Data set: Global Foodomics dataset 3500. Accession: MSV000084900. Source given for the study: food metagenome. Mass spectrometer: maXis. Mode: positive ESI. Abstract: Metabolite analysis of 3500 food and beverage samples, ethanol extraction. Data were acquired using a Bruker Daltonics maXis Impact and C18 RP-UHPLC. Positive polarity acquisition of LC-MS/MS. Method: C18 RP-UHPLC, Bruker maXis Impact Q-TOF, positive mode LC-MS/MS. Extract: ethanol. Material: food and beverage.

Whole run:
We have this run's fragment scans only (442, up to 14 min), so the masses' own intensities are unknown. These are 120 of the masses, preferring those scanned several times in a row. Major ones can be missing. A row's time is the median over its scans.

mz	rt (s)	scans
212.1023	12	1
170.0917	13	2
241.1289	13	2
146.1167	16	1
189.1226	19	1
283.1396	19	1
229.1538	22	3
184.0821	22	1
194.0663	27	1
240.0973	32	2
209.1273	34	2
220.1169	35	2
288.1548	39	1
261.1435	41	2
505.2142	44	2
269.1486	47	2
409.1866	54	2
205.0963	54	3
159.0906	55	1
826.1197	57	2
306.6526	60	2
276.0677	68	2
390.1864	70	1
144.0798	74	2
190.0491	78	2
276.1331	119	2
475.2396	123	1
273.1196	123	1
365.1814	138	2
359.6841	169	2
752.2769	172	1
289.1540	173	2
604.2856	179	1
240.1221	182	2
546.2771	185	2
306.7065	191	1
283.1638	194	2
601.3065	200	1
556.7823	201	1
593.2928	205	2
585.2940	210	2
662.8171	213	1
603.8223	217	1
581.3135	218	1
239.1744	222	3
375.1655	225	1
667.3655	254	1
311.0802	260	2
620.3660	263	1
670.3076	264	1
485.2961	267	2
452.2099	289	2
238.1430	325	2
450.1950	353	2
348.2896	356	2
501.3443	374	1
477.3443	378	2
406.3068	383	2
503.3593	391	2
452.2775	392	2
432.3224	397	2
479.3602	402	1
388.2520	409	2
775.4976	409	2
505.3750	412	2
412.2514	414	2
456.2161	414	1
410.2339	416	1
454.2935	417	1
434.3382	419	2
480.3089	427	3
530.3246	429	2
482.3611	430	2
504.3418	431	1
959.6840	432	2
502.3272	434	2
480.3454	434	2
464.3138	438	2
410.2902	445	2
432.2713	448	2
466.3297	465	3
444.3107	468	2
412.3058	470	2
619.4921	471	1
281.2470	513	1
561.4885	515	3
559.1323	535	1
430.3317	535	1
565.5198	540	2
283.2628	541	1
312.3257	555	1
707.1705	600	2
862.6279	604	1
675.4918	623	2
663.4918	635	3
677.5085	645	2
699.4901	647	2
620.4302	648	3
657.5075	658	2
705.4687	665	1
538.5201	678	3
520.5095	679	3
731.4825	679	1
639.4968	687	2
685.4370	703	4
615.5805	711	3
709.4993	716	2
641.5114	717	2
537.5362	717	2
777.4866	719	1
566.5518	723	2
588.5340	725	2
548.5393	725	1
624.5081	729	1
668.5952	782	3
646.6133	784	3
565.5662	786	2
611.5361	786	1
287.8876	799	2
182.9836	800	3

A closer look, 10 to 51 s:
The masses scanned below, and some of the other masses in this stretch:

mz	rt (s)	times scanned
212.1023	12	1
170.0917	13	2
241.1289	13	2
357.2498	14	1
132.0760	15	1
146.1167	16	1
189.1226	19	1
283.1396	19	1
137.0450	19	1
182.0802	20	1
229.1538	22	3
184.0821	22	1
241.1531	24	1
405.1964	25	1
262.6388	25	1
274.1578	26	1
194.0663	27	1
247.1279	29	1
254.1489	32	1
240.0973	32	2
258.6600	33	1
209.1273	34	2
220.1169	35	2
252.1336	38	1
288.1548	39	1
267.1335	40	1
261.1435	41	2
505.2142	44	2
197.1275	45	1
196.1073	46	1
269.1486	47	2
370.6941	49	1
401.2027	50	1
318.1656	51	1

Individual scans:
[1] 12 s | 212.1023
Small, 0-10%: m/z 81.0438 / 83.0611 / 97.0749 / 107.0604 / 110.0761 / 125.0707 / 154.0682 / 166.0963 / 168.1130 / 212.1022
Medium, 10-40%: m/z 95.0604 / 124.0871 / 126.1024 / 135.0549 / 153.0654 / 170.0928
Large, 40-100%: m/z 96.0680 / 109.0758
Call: Peaks explained: 153.0654 C7H9N2O2+, 135.0549 C7H7N2O+, 126.1024 C6H12N3+, 124.0871 C6H10N3+, 109.0758 C6H9N2+, 95.0604 C5H7N2+. [M+H]+ of C9H13N3O3, probably N-Acetyl-3-methylhistidine, CC(=O)NC(Cc1cncn1C)C(=O)O. Confidence 0.78.
Structure candidates for C9H13N3O3 [M+H]+, most likely first: N-Acetyl-3-methylhistidine, CC(=O)NC(Cc1cncn1C)C(=O)O (0.78); N-Acetyl-1-methyl-histidine, CC(=O)NC(Cc1cn(C)cn1)C(=O)O (0.03); not listed (0.19)

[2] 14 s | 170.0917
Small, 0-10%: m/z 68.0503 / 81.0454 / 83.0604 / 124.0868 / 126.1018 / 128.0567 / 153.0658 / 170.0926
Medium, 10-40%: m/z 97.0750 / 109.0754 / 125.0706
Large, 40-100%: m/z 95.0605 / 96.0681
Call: Neutral formula C7H11N3O2 ([M+H]+); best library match 3-methylhistidine, SMILES Cn1cncc1CC(N)C(=O)O.

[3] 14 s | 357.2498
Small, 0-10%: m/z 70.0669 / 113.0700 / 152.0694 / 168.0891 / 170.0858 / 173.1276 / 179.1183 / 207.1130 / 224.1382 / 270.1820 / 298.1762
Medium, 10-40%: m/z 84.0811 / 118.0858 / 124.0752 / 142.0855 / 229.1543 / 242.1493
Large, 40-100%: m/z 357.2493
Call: Tentative formulas, best first: C17H33N4O4+ 0.09. Losses from the precursor: C3H9N to 298.1762. Small ions: 118.0858 C5H12NO2+, 84.0811 C5H10N+. Possible markers: 84.0811 (lysine or pipecolate immonium).

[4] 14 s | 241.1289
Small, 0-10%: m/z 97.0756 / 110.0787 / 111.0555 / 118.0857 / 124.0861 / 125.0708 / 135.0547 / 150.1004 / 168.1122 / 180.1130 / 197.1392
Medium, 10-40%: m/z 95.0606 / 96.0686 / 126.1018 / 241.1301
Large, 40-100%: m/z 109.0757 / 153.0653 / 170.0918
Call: Level 2: Anserine | C10H16N4O3 | [M+H]+ | N(=C(O)CCN)C(Cc1cncn1C)C(=O)O

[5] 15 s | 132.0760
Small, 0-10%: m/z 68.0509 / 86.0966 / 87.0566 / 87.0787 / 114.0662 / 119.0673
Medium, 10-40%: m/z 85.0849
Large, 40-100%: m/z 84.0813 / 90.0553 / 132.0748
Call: Ion formula probably C4H10N3O2+. Much of the strong signal is not assigned to this ion.

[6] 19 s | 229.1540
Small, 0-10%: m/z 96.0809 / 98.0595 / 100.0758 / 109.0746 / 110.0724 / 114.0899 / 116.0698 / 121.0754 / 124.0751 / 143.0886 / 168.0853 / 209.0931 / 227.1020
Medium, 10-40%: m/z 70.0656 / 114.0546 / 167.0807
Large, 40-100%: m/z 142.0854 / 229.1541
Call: [M]+ of C11H21N2O3; best candidate, uncertain: Tmap, CC(C(=O)N1CCCC1C(=O)[O-])[N+](C)(C)C. Confidence 0.65.
Structure candidates, most likely first: Tmap, CC(C(=O)N1CCCC1C(=O)[O-])[N+](C)(C)C as [M]+ (0.65); C[N+](C)(C)CCC(=O)N1CCCC1C(=O)O as [M]+ (in silico) (0.03); not listed (0.32)

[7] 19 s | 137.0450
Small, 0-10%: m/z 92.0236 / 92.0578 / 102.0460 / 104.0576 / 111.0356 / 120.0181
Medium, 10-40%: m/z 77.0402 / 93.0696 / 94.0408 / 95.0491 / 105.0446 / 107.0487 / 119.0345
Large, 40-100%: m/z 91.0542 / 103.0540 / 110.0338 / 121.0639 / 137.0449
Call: [M+H]+ of C5H4N4O, probably Hypoxanthine, Oc1ncnc2nc[nH]c12. Much of the strong signal is not assigned to this ion.

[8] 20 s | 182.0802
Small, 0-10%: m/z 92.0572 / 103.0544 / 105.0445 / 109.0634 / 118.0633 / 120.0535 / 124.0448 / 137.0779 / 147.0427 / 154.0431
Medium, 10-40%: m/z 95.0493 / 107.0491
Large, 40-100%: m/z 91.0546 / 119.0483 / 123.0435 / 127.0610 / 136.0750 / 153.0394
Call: [M+H]+ of C9H11NO3, probably Tyrosine, NC(Cc1ccc(O)cc1)C(=O)O. Confidence 0.87. Class: Carboxylic acids and derivatives.
Structure candidates for C9H11NO3 [M+H]+, most likely first: Tyrosine, NC(Cc1ccc(O)cc1)C(=O)O (0.87); not listed (0.13)

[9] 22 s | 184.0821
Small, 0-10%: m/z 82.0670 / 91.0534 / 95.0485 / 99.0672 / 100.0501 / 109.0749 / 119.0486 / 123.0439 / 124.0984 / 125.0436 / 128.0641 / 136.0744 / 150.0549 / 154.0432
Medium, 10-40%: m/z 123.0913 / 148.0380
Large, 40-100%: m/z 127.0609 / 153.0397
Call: Ion formula probably C6H10N5O2+. Confidence 0.68.

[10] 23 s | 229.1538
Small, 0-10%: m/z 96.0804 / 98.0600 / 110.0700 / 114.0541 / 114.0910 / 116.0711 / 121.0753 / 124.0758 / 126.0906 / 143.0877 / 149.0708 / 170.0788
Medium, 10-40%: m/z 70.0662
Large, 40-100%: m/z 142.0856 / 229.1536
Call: Assigned product ions: 142.0856 C7H12NO2+, 114.0541 C5H8NO2+. [M]+ of C11H21N2O3; best candidate, uncertain: Tmap, CC(C(=O)N1CCCC1C(=O)[O-])[N+](C)(C)C. Confidence 0.68.
Structure candidates, most likely first: Tmap, CC(C(=O)N1CCCC1C(=O)[O-])[N+](C)(C)C as [M]+ (0.68); C[N+](C)(C)CCC(=O)N1CCCC1C(=O)O as [M]+ (in silico) (0.03); not listed (0.29)

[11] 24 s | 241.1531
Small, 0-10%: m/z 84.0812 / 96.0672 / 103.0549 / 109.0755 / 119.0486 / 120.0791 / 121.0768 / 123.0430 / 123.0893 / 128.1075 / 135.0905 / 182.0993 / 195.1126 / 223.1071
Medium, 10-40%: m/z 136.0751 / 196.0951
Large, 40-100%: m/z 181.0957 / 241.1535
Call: The ion is C12H21N2O3+. This scan alone may not settle the call. Confidence 0.94.

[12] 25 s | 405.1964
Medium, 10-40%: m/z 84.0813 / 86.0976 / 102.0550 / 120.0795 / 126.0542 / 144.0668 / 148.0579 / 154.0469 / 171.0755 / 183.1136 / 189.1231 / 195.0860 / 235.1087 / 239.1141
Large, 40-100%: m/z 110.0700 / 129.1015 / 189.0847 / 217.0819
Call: Ion formula probably C16H29N4O8+. This spectrum alone may not be enough to confirm it. Confidence 0.61.

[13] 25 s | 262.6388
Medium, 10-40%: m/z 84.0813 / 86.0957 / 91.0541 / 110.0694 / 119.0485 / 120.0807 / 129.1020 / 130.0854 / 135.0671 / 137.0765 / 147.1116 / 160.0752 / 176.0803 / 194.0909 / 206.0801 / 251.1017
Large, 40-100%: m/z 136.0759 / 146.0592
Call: No annotation.

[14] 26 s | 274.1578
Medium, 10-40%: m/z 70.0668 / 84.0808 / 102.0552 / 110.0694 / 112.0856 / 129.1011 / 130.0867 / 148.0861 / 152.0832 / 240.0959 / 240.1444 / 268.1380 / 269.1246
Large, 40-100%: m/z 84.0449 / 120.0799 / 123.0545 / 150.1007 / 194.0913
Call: Small ions: 130.0867 C6H12NO2+, 120.0799 C8H10N+, 102.0552 C4H8NO2+, 84.0808 C5H10N+, 84.0449 C4H6NO+. Possible markers: 120.0799 (phenylalanine immonium), 84.0808 (lysine or pipecolate immonium), 84.0449 (glutamate or glutamine fragment).

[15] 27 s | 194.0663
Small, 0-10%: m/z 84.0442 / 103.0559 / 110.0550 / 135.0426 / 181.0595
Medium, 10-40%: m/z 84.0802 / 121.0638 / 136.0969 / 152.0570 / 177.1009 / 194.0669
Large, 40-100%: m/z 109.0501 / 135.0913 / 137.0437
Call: The ion is C7H8N5O2+. This scan alone may not settle the call. Much of the strong signal is not assigned to this ion.

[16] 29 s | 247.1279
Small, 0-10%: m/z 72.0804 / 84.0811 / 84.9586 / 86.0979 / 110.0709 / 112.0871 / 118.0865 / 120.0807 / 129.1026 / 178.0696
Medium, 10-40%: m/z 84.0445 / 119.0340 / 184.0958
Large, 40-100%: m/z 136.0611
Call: Tentatively aspartylleucine, CC(C)CC(NC(=O)C(N)CC(=O)O)C(=O)O or a related isomer (C10H18N2O5, [M+H]+). This scan alone may not settle the call. Confidence 0.50.

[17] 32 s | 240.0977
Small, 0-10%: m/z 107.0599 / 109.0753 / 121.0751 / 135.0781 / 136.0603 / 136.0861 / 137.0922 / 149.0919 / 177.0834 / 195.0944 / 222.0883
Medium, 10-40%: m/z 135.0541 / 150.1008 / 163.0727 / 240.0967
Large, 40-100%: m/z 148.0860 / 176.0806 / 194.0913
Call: C10H14N3O4+; most likely C10H13N3O4 as [M+H]+. No structure assigned. Confidence 0.95. Class: Carboxylic acids and derivatives.

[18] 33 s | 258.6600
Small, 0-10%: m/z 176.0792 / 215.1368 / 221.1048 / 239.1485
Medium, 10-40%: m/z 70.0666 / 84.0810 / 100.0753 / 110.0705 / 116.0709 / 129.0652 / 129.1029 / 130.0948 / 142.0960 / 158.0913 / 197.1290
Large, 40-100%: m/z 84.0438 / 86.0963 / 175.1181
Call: Not annotated.

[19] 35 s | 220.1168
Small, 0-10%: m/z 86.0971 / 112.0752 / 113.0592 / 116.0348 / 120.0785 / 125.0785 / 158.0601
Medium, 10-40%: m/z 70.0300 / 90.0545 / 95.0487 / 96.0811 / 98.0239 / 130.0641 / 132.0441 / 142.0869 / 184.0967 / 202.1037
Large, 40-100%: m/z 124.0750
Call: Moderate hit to pantothenic acid, CC(C)(CO)C(O)C(=O)NCCC(=O)O; C9H17NO5 as [M+H]+. The formula is firmer than the structure.

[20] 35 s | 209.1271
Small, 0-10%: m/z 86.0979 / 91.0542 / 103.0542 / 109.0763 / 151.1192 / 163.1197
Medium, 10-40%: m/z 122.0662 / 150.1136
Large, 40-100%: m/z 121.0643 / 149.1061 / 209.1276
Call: The ion is C11H17N2O2+. Confidence 1.00.

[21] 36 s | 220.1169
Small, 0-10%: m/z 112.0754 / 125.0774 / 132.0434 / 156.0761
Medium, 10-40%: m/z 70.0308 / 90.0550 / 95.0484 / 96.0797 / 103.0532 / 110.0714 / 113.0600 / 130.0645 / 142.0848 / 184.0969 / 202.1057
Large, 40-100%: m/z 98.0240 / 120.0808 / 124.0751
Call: [M+H]+ of C9H17NO5, probably pantothenic acid, CC(C)(CO)C(O)C(=O)NCCC(=O)O. Confidence 0.87.
Structure candidates for C9H17NO5 [M+H]+, most likely first: pantothenic acid, CC(C)(CO)C(O)C(=O)NCCC(=O)O (0.87); not listed (0.13)

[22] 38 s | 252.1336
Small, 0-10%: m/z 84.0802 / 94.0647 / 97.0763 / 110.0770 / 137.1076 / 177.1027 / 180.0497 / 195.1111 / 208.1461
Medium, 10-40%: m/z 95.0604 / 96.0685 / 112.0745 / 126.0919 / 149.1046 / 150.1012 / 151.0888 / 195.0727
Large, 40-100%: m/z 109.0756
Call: Tentative formulas, best first: C12H18N3O3+ 0.40. Small ions: 137.1076 C8H13N2+, 126.0919 C7H12NO+, 109.0756 C6H9N2+, 95.0604 C5H7N2+, 94.0647 C6H8N+.

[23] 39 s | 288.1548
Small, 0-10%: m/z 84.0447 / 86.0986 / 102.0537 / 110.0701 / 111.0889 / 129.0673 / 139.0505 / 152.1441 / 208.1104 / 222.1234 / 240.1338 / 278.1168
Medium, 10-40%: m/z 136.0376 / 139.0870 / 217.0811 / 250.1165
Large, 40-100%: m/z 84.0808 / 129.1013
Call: Ion formula probably C12H22N3O5+. Confidence 0.69.

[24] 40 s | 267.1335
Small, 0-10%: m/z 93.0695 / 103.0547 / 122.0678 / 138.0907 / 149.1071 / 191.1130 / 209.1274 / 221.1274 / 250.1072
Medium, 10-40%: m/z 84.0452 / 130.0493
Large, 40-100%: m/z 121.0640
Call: Fragments: 149.1071 C9H13N2+, 130.0493 C5H8NO3+, 121.0640 C8H9O+, 84.0452 C4H6NO+. [M+H]+ of C13H18N2O4, probably gamma-glutamyltyramine, NC(CCC(=O)NCCc1ccc(O)cc1)C(=O)O. Confidence 0.71. Class: Carboxylic acids and derivatives.
Structure candidates for C13H18N2O4 [M+H]+, most likely first: gamma-glutamyltyramine, NC(CCC(=O)NCCc1ccc(O)cc1)C(=O)O (0.71); not listed (0.29)

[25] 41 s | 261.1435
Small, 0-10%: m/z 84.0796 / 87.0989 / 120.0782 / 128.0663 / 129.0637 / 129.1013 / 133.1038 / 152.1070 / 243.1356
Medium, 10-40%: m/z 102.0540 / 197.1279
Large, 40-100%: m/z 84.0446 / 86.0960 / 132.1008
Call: C11H21N2O5+; most likely C11H20N2O5 as [M+H]+. No structure assigned. Confidence 1.00.
Structure candidates for C11H20N2O5 [M+H]+, most likely first: Glu-Leu, CC(C)CC(NC(=O)C(N)CCC(=O)O)C(=O)O (0.50); glutamylisoleucine, CCC(C)C(NC(=O)C(N)CCC(=O)O)C(=O)O (0.04); not listed (0.46)

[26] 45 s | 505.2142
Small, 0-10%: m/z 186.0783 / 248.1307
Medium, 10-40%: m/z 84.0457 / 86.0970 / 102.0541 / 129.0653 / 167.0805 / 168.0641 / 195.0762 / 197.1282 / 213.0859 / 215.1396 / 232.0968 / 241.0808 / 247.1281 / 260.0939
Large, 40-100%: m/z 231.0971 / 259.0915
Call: C20H33N4O11+; most likely C20H32N4O11 as [M+H]+. No structure assigned. Confidence 0.99.
Structure candidates for C20H32N4O11 [M+H]+, most likely first: CC(C)CC(NC(=O)C(CCC(=O)O)NC(=O)C(N)CCC(=O)O)C(=O)NC(CC(=O)O)C(=O)O (in silico) (0.14); CCC(C)C(NC(=O)C(CCC(=O)O)NC(=O)C(N)CCC(=O)O)C(=O)NC(CC(=O)O)C(=O)O (in silico) (0.06); not listed (0.80)

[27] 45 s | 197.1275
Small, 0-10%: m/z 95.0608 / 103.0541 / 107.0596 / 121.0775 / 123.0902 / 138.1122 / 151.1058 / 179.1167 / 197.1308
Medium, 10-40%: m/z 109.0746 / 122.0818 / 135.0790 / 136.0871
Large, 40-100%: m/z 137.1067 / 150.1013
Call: Ion formula probably C10H17N2O2+. This scan alone may not settle the call.

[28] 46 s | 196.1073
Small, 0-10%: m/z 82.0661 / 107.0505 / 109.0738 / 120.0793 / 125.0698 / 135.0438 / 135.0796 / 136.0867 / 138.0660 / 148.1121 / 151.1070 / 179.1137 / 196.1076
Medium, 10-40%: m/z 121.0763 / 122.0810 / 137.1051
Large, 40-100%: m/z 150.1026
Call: Assigned product ions: 150.1026 C8H12N3+, 138.0660 C6H8N3O+, 135.0438 C8H7O2+, 121.0763 C7H9N2+. Ion formula probably C9H14N3O2+. Confidence 0.63.

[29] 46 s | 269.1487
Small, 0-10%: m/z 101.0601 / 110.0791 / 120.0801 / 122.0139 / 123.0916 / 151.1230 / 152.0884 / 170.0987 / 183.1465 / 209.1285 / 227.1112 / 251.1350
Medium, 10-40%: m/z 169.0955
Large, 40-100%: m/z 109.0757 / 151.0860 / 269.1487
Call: C13H21N2O4+; most likely C13H20N2O4 as [M+H]+. No structure assigned. This scan alone may not settle the call. Confidence 0.87.

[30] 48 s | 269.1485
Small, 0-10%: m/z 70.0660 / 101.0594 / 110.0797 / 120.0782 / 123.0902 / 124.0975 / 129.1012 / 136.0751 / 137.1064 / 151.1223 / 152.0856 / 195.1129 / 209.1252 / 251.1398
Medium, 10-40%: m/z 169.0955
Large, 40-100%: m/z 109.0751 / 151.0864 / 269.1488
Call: C13H21N2O4+; most likely C13H20N2O4 as [M+H]+. No structure assigned. This scan alone may not settle the call. Confidence 0.85.

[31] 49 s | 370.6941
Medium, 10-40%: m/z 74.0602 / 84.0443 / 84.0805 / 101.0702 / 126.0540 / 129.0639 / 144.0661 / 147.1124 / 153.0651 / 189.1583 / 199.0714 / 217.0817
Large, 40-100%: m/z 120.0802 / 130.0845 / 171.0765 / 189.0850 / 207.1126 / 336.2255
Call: Small ions: 120.0802 C8H10N+, 101.0702 C4H9N2O+, 84.0805 C5H10N+, 84.0443 C4H6NO+, 74.0602 C3H8NO+. Possible markers: 120.0802 (phenylalanine immonium), 84.0805 (lysine or pipecolate immonium), 84.0443 (glutamate or glutamine fragment).

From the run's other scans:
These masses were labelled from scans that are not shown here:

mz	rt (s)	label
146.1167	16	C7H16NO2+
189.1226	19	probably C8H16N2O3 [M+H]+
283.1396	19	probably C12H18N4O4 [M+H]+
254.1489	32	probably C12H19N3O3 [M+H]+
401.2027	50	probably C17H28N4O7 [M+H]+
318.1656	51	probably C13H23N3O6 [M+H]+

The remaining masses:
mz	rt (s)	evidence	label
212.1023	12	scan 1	likely N-Acetyl-3-methylhistidine, C9H13N3O3 [M+H]+
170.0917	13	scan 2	putatively 3-methylhistidine, C7H11N3O2 [M+H]+
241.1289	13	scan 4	putatively Anserine, C10H16N4O3 [M+H]+
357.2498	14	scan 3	unknown
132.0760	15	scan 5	tentatively C4H10N3O2+ (the spectrum may be mixed)
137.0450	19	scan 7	likely Hypoxanthine, C5H4N4O [M+H]+ (the spectrum may be mixed)
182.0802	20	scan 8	likely Tyrosine, C9H11NO3 [M+H]+
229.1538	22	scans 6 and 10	tentatively Tmap, C11H21N2O3 [M]+
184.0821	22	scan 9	tentatively C6H10N5O2+
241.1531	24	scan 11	probably C12H21N2O3+
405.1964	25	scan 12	tentatively C16H29N4O8+
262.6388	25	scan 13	unknown
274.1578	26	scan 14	unknown
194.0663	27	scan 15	probably C7H8N5O2+ (the spectrum may be mixed)
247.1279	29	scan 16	tentatively aspartylleucine or an isomer, C10H18N2O5 [M+H]+
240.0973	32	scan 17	probably C10H13N3O4 [M+H]+
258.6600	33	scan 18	unknown
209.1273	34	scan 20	C11H17N2O2+
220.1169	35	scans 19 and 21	likely pantothenic acid, C9H17NO5 [M+H]+
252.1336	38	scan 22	unknown
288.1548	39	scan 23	tentatively C12H22N3O5+
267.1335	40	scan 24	likely gamma-glutamyltyramine, C13H18N2O4 [M+H]+
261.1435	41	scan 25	probably C11H20N2O5 [M+H]+
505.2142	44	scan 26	probably C20H32N4O11 [M+H]+
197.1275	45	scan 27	tentatively C10H17N2O2+
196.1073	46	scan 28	tentatively C9H14N3O2+
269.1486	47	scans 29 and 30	probably C13H20N2O4 [M+H]+
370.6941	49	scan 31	unknown